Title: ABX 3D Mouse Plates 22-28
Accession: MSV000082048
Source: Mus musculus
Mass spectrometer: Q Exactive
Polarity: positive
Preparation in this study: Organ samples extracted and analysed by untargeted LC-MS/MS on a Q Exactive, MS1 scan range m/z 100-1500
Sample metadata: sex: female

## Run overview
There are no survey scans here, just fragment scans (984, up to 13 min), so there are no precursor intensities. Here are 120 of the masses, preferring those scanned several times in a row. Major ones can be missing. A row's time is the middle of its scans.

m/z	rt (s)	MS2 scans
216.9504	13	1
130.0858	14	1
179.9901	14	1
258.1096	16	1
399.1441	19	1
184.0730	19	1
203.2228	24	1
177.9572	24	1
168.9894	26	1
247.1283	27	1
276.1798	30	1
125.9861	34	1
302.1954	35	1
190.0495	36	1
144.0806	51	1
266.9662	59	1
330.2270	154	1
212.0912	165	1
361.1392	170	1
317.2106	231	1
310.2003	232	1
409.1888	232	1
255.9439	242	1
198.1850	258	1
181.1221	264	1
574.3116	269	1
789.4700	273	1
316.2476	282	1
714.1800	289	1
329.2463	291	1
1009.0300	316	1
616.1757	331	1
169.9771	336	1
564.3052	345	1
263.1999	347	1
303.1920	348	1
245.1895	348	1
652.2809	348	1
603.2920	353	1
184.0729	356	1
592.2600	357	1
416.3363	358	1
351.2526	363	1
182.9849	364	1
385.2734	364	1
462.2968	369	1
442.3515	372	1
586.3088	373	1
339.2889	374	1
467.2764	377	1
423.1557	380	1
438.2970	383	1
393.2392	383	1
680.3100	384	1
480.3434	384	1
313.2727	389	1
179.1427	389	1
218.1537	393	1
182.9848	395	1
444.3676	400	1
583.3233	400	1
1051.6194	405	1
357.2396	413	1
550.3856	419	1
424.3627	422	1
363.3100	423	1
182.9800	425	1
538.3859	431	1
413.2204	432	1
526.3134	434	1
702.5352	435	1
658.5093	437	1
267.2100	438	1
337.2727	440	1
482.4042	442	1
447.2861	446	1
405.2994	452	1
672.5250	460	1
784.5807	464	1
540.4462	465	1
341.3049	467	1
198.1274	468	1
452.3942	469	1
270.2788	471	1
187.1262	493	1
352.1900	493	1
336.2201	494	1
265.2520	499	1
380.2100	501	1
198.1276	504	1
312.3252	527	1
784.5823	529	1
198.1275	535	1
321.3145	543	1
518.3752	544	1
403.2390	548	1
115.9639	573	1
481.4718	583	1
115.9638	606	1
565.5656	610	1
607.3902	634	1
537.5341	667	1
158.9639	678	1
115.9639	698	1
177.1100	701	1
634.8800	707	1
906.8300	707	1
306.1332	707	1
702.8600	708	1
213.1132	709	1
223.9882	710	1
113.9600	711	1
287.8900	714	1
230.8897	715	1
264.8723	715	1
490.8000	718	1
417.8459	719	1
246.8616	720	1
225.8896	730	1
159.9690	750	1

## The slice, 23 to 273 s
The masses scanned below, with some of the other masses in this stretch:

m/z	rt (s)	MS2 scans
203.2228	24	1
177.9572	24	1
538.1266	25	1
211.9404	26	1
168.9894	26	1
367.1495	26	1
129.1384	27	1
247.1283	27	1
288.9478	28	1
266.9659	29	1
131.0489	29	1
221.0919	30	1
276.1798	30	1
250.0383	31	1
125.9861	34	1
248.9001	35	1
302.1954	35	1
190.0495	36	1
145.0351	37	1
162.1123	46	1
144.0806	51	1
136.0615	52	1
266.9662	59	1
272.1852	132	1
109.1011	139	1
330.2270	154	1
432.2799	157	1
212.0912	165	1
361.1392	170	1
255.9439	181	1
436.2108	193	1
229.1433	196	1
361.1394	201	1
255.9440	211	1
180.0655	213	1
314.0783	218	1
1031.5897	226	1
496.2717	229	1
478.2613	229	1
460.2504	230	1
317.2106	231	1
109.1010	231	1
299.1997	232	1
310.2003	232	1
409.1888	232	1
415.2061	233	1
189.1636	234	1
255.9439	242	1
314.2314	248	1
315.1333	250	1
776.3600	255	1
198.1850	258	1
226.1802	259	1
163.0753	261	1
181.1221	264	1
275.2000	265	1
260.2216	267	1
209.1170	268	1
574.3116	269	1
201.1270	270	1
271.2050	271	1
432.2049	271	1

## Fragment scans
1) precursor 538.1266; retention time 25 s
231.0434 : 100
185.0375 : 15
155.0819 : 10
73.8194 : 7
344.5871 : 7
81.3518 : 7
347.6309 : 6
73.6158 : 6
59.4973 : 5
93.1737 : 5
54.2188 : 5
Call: Likely formula C18H27N5O10S2 ([M+H]+, ion C18H28N5O10S2+). (p = 0.88). Likely class: Carboxylic acids and derivatives. A better scan would help confirm this.
Assigned peaks:
155.0819 C7H11N2O2+

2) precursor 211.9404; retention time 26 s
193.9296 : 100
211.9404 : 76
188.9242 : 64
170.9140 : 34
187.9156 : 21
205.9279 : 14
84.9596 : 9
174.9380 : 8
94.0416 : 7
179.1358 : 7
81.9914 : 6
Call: Reads as inorganic or metal-containing ion. (p = 0.80)

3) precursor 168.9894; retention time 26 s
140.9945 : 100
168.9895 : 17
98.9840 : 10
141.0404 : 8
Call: Best ion formula, uncertain: C3H6O6P+. (p = 0.85).
Assigned peaks:
98.9840 H4O4P+
140.9945 C2H6O5P+
168.9895 C3H6O6P+ (precursor)

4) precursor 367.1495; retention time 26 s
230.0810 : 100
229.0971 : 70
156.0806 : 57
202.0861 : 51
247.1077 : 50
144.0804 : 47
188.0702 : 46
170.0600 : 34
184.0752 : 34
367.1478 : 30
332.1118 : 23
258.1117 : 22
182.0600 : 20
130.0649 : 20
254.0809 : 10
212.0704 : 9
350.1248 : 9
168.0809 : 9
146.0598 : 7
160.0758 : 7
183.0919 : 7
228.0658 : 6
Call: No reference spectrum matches. Tentative formulas, best first: C17H23N2O7+, score 0.86. Assuming C17H23N2O7+: fragments: 332.1118 C17H18NO6+, 258.1117 C15H16NO3+, 254.0809 C15H12NO3+, 247.1077 C13H15N2O3+, 230.0810 C13H12NO3+, 229.0971 C13H13N2O2+, 202.0861 C12H12NO2+, 188.0702 C11H10NO2+, 184.0752 C12H10NO+, 183.0919 C12H11N2+, 182.0600 C12H8NO+, 170.0600 C11H8NO+, 168.0809 C12H10N+, 160.0758 C10H10NO+, 156.0806 C11H10N+, 146.0598 C9H8NO+, 144.0804 C10H10N+, 130.0649 C9H8N+. Losses from the precursor: H2O + NH3 to 332.1118.

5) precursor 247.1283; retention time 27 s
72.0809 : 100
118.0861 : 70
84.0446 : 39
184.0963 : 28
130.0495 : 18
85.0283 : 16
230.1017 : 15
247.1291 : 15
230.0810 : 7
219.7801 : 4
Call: Likely gamma-glutamylvaline, CC(C)C(NC(=O)CCC(N)C(=O)O)C(=O)O (C10H18N2O5, [M+H]+). (p = 0.70). Likely class: Carboxylic acids and derivatives.
Candidates for C10H18N2O5 [M+H]+, with the chance of each:
gamma-glutamylvaline, CC(C)C(NC(=O)CCC(N)C(=O)O)C(=O)O, p=0.70
2-amino-5-[[(1S)-1-carboxybutyl]amino]-5-oxopentanoic acid, CCCC(NC(=O)CCC(N)C(=O)O)C(=O)O, p=0.04
other, p=0.26
Assigned peaks:
72.0809 C4H10N+ valine immonium
84.0446 C4H6NO+
85.0283 C4H5O2+
118.0861 C5H12NO2+
130.0495 C5H8NO3+
184.0963 C9H14NO3+
230.1017 C10H16NO5+
247.1291 C10H19N2O5+ (precursor)

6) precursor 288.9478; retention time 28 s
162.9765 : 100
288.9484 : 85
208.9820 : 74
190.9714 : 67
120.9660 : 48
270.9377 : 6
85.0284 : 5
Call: [M+Na]+ of C3H8O10P2; best candidate, uncertain: 2,3-Bisphosphoglyceric acid, O=C(O)C(COP(=O)(O)O)OP(=O)(O)O. (p = 0.59).
Candidates for C3H8O10P2 [M+Na]+, with the chance of each:
2,3-Bisphosphoglyceric acid, O=C(O)C(COP(=O)(O)O)OP(=O)(O)O, p=0.59
1,3-Bisphosphoglyceric acid, O=C(OP(=O)(O)O)C(O)COP(=O)(O)O, p=0.24
O=C(O)C(O)COP(=O)(O)OP(=O)(O)O, p=0.04
phosphono 3-hydroxy-2-phosphonooxypropanoate, O=C(OP(=O)(O)O)C(CO)OP(=O)(O)O, p=0.04
other, p=0.09
Assigned peaks:
162.9765 C2H5NaO5P+
190.9714 C3H5NaO6P+
208.9820 C3H7NaO7P+
270.9377 C3H6NaO9P2+
288.9484 C3H8NaO10P2+ (precursor)

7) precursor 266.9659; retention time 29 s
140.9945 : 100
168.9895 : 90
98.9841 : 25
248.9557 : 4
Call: Elutes with scan 6, and together they fit one molecule, C3H8O10P2, as [M+Na]+ there and [M+H]+ here. Likely 2,3-Bisphosphoglyceric acid, O=C(O)C(COP(=O)(O)O)OP(=O)(O)O (C3H8O10P2, [M+H]+). (p = 0.77).
Candidates for C3H8O10P2 [M+H]+, with the chance of each:
2,3-Bisphosphoglyceric acid, O=C(O)C(COP(=O)(O)O)OP(=O)(O)O, p=0.77
1,3-Bisphosphoglyceric acid, O=C(OP(=O)(O)O)C(O)COP(=O)(O)O, p=0.09
(1,2-dihydroxy-3-oxo-3-phosphonooxypropyl)phosphonic acid, O=C(OP(=O)(O)O)C(O)C(O)P(=O)(O)O, p=0.03
other, p=0.11
Assigned peaks:
98.9841 H4O4P+
140.9945 C2H6O5P+
168.9895 C3H6O6P+
248.9557 C3H7O9P2+

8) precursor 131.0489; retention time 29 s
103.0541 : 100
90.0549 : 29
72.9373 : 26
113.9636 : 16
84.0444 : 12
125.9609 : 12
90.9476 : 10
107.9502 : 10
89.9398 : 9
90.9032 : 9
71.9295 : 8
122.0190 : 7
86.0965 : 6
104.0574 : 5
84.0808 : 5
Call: Ion formula C9H7O+; adduct and structure open. Some main peaks are unassigned, so the spectrum may be mixed.

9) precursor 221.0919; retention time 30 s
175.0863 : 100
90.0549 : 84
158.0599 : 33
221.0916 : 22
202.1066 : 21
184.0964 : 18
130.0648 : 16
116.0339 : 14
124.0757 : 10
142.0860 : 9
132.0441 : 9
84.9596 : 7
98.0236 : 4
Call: [M+H]+ of C11H12N2O3; best candidate, uncertain: Oxindolylalanine, NC(CC1C(=O)Nc2ccccc21)C(=O)O. (p = 0.56).
Candidates for C11H12N2O3 [M+H]+, with the chance of each:
Oxindolylalanine, NC(CC1C(=O)Nc2ccccc21)C(=O)O, p=0.56
2-(3-amino-2-oxo-3,4-dihydro-1H-quinolin-4-yl)acetic acid, NC1C(=O)Nc2ccccc2C1CC(=O)O, p=0.04
2-amino-3-(3-hydroxyindol-3-yl)propanoic acid, NC(CC1(O)C=Nc2ccccc21)C(=O)O, p=0.04
O=C(O)C1CC2(O)c3ccccc3NC2N1, p=0.04
other, p=0.32
Assigned peaks:
90.0549 C3H8NO2+
98.0236 C4H4NO2+
116.0339 C4H6NO3+
124.0757 C7H10NO+
130.0648 C9H8N+
132.0441 C8H6NO+
158.0599 C10H8NO+
175.0863 C10H11N2O+
221.0916 C11H13N2O3+ (precursor)

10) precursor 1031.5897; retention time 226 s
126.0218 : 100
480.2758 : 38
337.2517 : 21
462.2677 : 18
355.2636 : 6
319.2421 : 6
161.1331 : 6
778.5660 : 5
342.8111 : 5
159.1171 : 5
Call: Ion formula C52H91N2O14S2+; adduct and structure open. (p = 0.99). Likely class: Steroids and steroid derivatives.
Assigned peaks:
126.0218 C2H8NO3S+
159.1171 C12H15+
161.1331 C12H17+
355.2636 C24H35O2+
462.2677 C26H40NO4S+

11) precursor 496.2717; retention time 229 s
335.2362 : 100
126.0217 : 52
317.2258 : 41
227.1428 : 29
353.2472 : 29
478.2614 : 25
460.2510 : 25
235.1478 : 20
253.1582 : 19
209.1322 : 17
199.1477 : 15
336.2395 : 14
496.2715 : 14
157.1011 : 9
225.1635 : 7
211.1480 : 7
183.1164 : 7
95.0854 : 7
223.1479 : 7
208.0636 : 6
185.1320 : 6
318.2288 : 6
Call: Tentatively 7-oxo-taurodeoxycholate, CC(CCC(=O)NCCS(=O)(=O)O)C1CCC2C3C(=O)CC4CC(O)CCC4(C)C3CC(O)C12C or a related isomer (C26H43NO7S, [M+H-H2O]+). (p = 0.52). Likely class: Steroids and steroid derivatives.
Candidates, with the chance of each:
7-oxo-taurodeoxycholate, CC(CCC(=O)NCCS(=O)(=O)O)C1CCC2C3C(=O)CC4CC(O)CCC4(C)C3CC(O)C12C as [M+H-H2O]+, p=0.28
CC(CCC(=O)NCCS(=O)(=O)O)C1CCC2C3=CCC4CC(O)CCC4(C)C3CC(=O)C21C as [M+H]+ (in silico), p=0.09
other, p=0.63
Assigned peaks:
95.0854 C7H11+
126.0217 C2H8NO3S+
157.1011 C12H13+
183.1164 C14H15+
185.1320 C14H17+
199.1477 C15H19+
208.0636 C7H14NO4S+
209.1322 C16H17+
211.1480 C16H19+
223.1479 C17H19+
225.1635 C17H21+
227.1428 C16H19O+
235.1478 C18H19+
253.1582 C18H21O+
317.2258 C24H29+
335.2362 C24H31O+
353.2472 C24H33O2+
460.2510 C26H38NO4S+
478.2614 C26H40NO5S+
496.2715 C26H42NO6S+ (precursor)

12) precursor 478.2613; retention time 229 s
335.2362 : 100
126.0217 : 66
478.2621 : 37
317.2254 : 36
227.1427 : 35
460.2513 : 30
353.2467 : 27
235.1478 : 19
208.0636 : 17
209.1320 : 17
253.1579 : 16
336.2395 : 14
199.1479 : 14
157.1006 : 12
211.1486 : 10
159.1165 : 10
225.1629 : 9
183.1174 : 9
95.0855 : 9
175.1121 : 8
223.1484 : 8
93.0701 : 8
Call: Appears at about the same time as scan 11, and together they fit one molecule, C26H43NO7S, as [M+H-H2O]+ there and [M+H-2H2O]+ here. The ion is then C26H40NO5S+.
Assigned peaks:
93.0701 C7H9+
95.0855 C7H11+
126.0217 C2H8NO3S+
157.1006 C12H13+
159.1165 C12H15+
175.1121 C12H15O+
183.1174 C14H15+
199.1479 C15H19+
208.0636 C7H14NO4S+
209.1320 C16H17+
211.1486 C16H19+
223.1484 C17H19+
225.1629 C17H21+
227.1427 C16H19O+
235.1478 C18H19+
253.1579 C18H21O+
317.2254 C24H29+
335.2362 C24H31O+
353.2467 C24H33O2+
460.2513 C26H38NO4S+
478.2621 C26H40NO5S+ (precursor)

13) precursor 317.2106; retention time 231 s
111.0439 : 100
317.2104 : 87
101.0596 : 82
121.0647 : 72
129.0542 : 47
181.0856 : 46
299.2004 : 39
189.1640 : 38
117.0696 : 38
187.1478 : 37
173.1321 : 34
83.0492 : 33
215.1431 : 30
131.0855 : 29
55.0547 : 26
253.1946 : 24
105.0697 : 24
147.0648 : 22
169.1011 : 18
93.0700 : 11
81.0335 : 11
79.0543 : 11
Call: Ion formula C20H29O3+; adduct and structure open. (p = 1.00).
Assigned peaks:
55.0547 C4H7+
79.0543 C6H7+
81.0335 C5H5O+
83.0492 C5H7O+
93.0700 C7H9+
101.0596 C5H9O2+
105.0697 C8H9+
111.0439 C6H7O2+
117.0696 C9H9+
121.0647 C8H9O+
129.0542 C6H9O3+
131.0855 C10H11+
169.1011 C13H13+
173.1321 C13H17+
181.0856 C10H13O3+
187.1478 C14H19+
189.1640 C14H21+
215.1431 C15H19O+
253.1946 C19H25+
299.2004 C20H27O2+
317.2104 C20H29O3+ (precursor)

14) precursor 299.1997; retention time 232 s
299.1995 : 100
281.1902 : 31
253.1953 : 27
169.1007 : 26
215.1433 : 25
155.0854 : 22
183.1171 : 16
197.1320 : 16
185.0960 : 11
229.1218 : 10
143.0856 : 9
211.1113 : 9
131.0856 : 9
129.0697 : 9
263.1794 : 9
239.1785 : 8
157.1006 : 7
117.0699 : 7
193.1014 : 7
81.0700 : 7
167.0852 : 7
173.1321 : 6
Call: Ion formula C20H27O2+; adduct and structure open. (p = 1.00).
Assigned peaks:
81.0700 C6H9+
117.0699 C9H9+
129.0697 C10H9+
131.0856 C10H11+
143.0856 C11H11+
155.0854 C12H11+
157.1006 C12H13+
167.0852 C13H11+
169.1007 C13H13+
173.1321 C13H17+
183.1171 C14H15+
185.0960 C13H13O+
197.1320 C15H17+
211.1113 C15H15O+
215.1433 C15H19O+
229.1218 C15H17O2+
239.1785 C18H23+
253.1953 C19H25+
263.1794 C20H23+
281.1902 C20H25O+
299.1995 C20H27O2+ (precursor)

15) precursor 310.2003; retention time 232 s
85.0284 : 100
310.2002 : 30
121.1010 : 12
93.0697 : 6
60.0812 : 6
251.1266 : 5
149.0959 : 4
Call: [M+H]+ of CAR 10:3, C17H27NO4 (rule-based lipid annotation).
Assigned peaks:
60.0812 C3H10N+
85.0284 C4H5O2+
93.0697 C7H9+
121.1010 C9H13+
149.0959 C10H13O+
310.2002 C17H28NO4+ (precursor)

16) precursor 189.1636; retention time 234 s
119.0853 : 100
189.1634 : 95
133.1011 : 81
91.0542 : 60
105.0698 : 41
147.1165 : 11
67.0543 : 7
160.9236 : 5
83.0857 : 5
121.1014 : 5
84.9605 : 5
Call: Ion formula C14H21+; adduct and structure open. (p = 1.00).
Assigned peaks:
67.0543 C5H7+
83.0857 C6H11+
91.0542 C7H7+
105.0698 C8H9+
119.0853 C9H11+
121.1014 C9H13+
133.1011 C10H13+
147.1165 C11H15+
189.1634 C14H21+ (precursor)

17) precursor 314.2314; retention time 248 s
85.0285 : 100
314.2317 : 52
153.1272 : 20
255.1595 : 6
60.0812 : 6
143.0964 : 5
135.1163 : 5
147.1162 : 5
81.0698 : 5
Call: Fragments are those of a acylcarnitine. Mass fits CAR 10:1, C17H31NO4, as [M+H]+.
Assigned peaks:
60.0812 C3H10N+
81.0698 C6H9+
85.0285 C4H5O2+
135.1163 C10H15+
147.1162 C11H15+
153.1272 C10H17O+
255.1595 C14H23O4+
314.2317 C17H32NO4+ (precursor)

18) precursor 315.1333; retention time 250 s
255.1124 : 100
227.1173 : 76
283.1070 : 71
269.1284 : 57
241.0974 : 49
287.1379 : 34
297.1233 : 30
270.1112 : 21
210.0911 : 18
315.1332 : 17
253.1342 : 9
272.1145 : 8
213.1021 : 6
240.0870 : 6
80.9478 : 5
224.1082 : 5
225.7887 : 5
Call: Likely formula C17H18N2O4 ([M+H]+, ion C17H19N2O4+). (p = 0.91).
Candidates for C17H18N2O4 [M+H]+, with the chance of each:
C=CC1=C(C)C(=O)NC1=Cc1[nH]c(C=O)c(CCC(=O)O)c1C, p=0.18
C=CC1=C(C)C(=Cc2[nH]c(C=O)c(CCC(=O)O)c2C)NC1=O, p=0.09
other, p=0.73
Assigned peaks:
210.0911 C14H12NO+
213.1021 C13H13N2O+
227.1173 C14H15N2O+
241.0974 C14H13N2O2+
253.1342 C16H17N2O+
255.1124 C15H15N2O2+
269.1284 C16H17N2O2+
283.1070 C16H15N2O3+
287.1379 C16H19N2O3+
297.1233 C17H17N2O3+
315.1332 C17H19N2O4+ (precursor)

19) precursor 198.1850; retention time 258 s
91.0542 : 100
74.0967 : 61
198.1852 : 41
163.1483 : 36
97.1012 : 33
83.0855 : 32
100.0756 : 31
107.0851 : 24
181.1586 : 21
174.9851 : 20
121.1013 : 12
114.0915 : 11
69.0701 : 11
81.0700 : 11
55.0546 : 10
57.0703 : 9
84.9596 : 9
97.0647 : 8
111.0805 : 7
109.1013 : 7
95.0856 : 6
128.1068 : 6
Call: Ion formula C12H24NO+; adduct and structure open. (p = 1.00).
Candidates for C12H25NO2 [M+H-H2O]+, with the chance of each:
3-hydroxydodecanamide, CCCCCCCCCC(O)CC(N)=O, p=0.07
CCCCCCC(O)CCCCC(N)=O (in silico), p=0.03
other, p=0.90
Assigned peaks:
55.0546 C4H7+
57.0703 C4H9+
69.0701 C5H9+
74.0967 C4H12N+
81.0700 C6H9+
83.0855 C6H11+
91.0542 C7H7+
95.0856 C7H11+
97.0647 C6H9O+
97.1012 C7H13+
100.0756 C5H10NO+
107.0851 C8H11+
109.1013 C8H13+
111.0805 C7H11O+
114.0915 C6H12NO+
121.1013 C9H13+
128.1068 C7H14NO+
163.1483 C12H19+
181.1586 C12H21O+
198.1852 C12H24NO+ (precursor)

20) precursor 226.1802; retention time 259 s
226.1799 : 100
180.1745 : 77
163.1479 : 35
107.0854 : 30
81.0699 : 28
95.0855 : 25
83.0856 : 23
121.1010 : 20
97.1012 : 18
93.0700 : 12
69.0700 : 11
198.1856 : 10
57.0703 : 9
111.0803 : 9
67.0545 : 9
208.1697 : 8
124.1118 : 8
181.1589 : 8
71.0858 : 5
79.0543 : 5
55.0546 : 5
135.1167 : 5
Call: Ion formula C13H24NO2+; adduct and structure open. (p = 1.00).
Candidates, with the chance of each:
13-amino-13-oxotridecanoic acid, NC(=O)CCCCCCCCCCCC(=O)O as [M+H-H2O]+ (in silico), p=0.09
azacyclotetradecane-2,14-dione, O=C1CCCCCCCCCCCC(=O)N1 as [M+H]+, p=0.03
12-(methylamino)-12-oxododecanoic acid, CNC(=O)CCCCCCCCCCC(=O)O as [M+H-H2O]+, p=0.03
other, p=0.85
Assigned peaks:
55.0546 C4H7+
57.0703 C4H9+
67.0545 C5H7+
69.0700 C5H9+
71.0858 C5H11+
79.0543 C6H7+
81.0699 C6H9+
83.0856 C6H11+
93.0700 C7H9+
95.0855 C7H11+
97.1012 C7H13+
107.0854 C8H11+
111.0803 C7H11O+
121.1010 C9H13+
124.1118 C8H14N+
135.1167 C10H15+
163.1479 C12H19+
180.1745 C12H22N+
181.1589 C12H21O+
198.1856 C12H24NO+
208.1697 C13H22NO+
226.1799 C13H24NO2+ (precursor)

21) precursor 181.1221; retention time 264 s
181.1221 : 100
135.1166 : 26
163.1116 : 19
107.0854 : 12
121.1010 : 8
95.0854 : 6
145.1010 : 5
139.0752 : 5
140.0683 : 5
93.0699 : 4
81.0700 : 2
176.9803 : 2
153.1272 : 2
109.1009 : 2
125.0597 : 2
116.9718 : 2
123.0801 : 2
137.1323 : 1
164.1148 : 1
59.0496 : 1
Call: C11H16O2, seen as [M+H]+. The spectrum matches Dihydroactinidiolide, CC1(C)CCCC2(C)OC(=O)C=C12 (MSI level 2).
Assigned peaks:
59.0496 C3H7O+
81.0700 C6H9+
93.0699 C7H9+
95.0854 C7H11+
107.0854 C8H11+
109.1009 C8H13+
121.1010 C9H13+
123.0801 C8H11O+
125.0597 C7H9O2+
135.1166 C10H15+
137.1323 C10H17+
139.0752 C8H11O2+
145.1010 C11H13+
153.1272 C10H17O+
163.1116 C11H15O+
181.1221 C11H17O2+ (precursor)

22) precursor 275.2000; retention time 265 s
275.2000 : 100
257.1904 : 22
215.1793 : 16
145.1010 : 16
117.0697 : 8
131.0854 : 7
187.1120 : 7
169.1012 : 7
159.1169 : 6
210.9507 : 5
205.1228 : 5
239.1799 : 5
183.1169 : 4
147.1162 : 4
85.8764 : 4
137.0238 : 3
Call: Ion formula C18H27O2+; adduct and structure open. (p = 0.99).
Assigned peaks:
117.0697 C9H9+
131.0854 C10H11+
145.1010 C11H13+
147.1162 C11H15+
159.1169 C12H15+
187.1120 C13H15O+
205.1228 C13H17O2+
215.1793 C16H23+
239.1799 C18H23+
257.1904 C18H25O+
275.2000 C18H27O2+ (precursor)

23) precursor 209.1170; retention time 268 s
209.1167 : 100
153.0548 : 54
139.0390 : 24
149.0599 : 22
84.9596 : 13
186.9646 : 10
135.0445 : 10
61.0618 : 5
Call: Ion formula C12H17O3+; adduct and structure open. May be an in-source fragment. (p = 1.00).
Assigned peaks:
135.0445 C8H7O2+
139.0390 C7H7O3+
149.0599 C9H9O2+
153.0548 C8H9O3+
209.1167 C12H17O3+ (precursor)

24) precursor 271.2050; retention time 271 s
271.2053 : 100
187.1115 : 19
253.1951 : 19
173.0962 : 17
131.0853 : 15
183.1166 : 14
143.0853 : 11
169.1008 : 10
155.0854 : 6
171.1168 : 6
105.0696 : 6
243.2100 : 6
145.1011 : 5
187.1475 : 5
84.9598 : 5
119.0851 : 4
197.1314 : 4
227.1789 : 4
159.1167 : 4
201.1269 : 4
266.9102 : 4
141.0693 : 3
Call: Ion formula C19H27O+; adduct and structure open. (p = 1.00).
Assigned peaks:
105.0696 C8H9+
119.0851 C9H11+
131.0853 C10H11+
141.0693 C11H9+
143.0853 C11H11+
145.1011 C11H13+
155.0854 C12H11+
159.1167 C12H15+
169.1008 C13H13+
171.1168 C13H15+
173.0962 C12H13O+
183.1166 C14H15+
187.1115 C13H15O+
187.1475 C14H19+
197.1314 C15H17+
201.1269 C14H17O+
227.1789 C17H23+
243.2100 C18H27+
253.1951 C19H25+
271.2053 C19H27O+ (precursor)

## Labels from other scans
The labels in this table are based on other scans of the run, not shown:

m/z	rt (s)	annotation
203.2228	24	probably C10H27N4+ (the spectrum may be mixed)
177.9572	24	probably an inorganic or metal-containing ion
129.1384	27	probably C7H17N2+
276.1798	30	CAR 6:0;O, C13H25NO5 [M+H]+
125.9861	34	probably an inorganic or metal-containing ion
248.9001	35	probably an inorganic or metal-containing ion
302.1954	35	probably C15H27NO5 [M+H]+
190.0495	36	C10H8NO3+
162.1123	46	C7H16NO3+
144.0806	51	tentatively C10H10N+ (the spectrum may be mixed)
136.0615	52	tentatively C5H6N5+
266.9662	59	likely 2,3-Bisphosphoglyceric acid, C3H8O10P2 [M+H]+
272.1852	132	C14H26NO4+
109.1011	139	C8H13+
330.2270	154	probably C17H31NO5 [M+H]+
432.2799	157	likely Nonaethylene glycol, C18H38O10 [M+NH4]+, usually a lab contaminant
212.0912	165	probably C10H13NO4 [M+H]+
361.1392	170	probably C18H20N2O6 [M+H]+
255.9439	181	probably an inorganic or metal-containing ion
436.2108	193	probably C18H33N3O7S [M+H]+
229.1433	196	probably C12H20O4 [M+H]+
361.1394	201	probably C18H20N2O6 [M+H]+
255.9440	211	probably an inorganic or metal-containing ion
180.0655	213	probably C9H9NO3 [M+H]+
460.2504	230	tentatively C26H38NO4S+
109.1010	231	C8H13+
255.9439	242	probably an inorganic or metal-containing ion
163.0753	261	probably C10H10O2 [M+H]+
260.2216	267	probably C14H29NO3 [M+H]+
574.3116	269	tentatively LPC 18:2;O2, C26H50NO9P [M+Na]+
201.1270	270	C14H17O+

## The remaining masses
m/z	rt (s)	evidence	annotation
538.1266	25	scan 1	probably C18H27N5O10S2 [M+H]+
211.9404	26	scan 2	probably an inorganic or metal-containing ion
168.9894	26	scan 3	tentatively C3H6O6P+
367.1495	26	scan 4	no label
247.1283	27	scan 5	likely gamma-glutamylvaline, C10H18N2O5 [M+H]+
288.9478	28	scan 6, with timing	probably [M+Na]+ of the molecule that gives 266.9659 (likely 2,3-Bisphosphoglyceric acid)
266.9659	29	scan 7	likely 2,3-Bisphosphoglyceric acid, C3H8O10P2 [M+H]+
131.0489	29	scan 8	probably C9H7O+ (the spectrum may be mixed)
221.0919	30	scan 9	tentatively Oxindolylalanine, C11H12N2O3 [M+H]+
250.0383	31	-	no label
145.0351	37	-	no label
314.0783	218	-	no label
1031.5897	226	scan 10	C52H91N2O14S2+
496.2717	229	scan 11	tentatively 7-oxo-taurodeoxycholate or an isomer, C26H43NO7S [M+H-H2O]+
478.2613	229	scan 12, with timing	probably [M+H-2H2O]+ of the molecule that gives 496.2717 (tentatively 7-oxo-taurodeoxycholate or an isomer)
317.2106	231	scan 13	C20H29O3+
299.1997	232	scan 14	C20H27O2+
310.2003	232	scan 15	CAR 10:3, C17H27NO4 [M+H]+
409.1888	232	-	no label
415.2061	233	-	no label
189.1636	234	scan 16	C14H21+
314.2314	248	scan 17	CAR 10:1, C17H31NO4 [M+H]+
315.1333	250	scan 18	probably C17H18N2O4 [M+H]+
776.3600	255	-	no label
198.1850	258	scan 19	C12H24NO+
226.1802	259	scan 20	C13H24NO2+
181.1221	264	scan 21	putatively Dihydroactinidiolide, C11H16O2 [M+H]+
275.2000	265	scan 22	C18H27O2+
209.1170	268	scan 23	C12H17O3+
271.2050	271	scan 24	C19H27O+
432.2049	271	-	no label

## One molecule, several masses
- At 29 s, 2 masses probably come from one molecule, likely 2,3-Bisphosphoglyceric acid (C3H8O10P2): 266.9659 [M+H]+ and 288.9478 [M+Na]+.
- At 229 s, 2 masses probably come from one molecule, tentatively 7-oxo-taurodeoxycholate or an isomer (C26H43NO7S): 496.2717 [M+H-H2O]+ and 478.2613 [M+H-2H2O]+.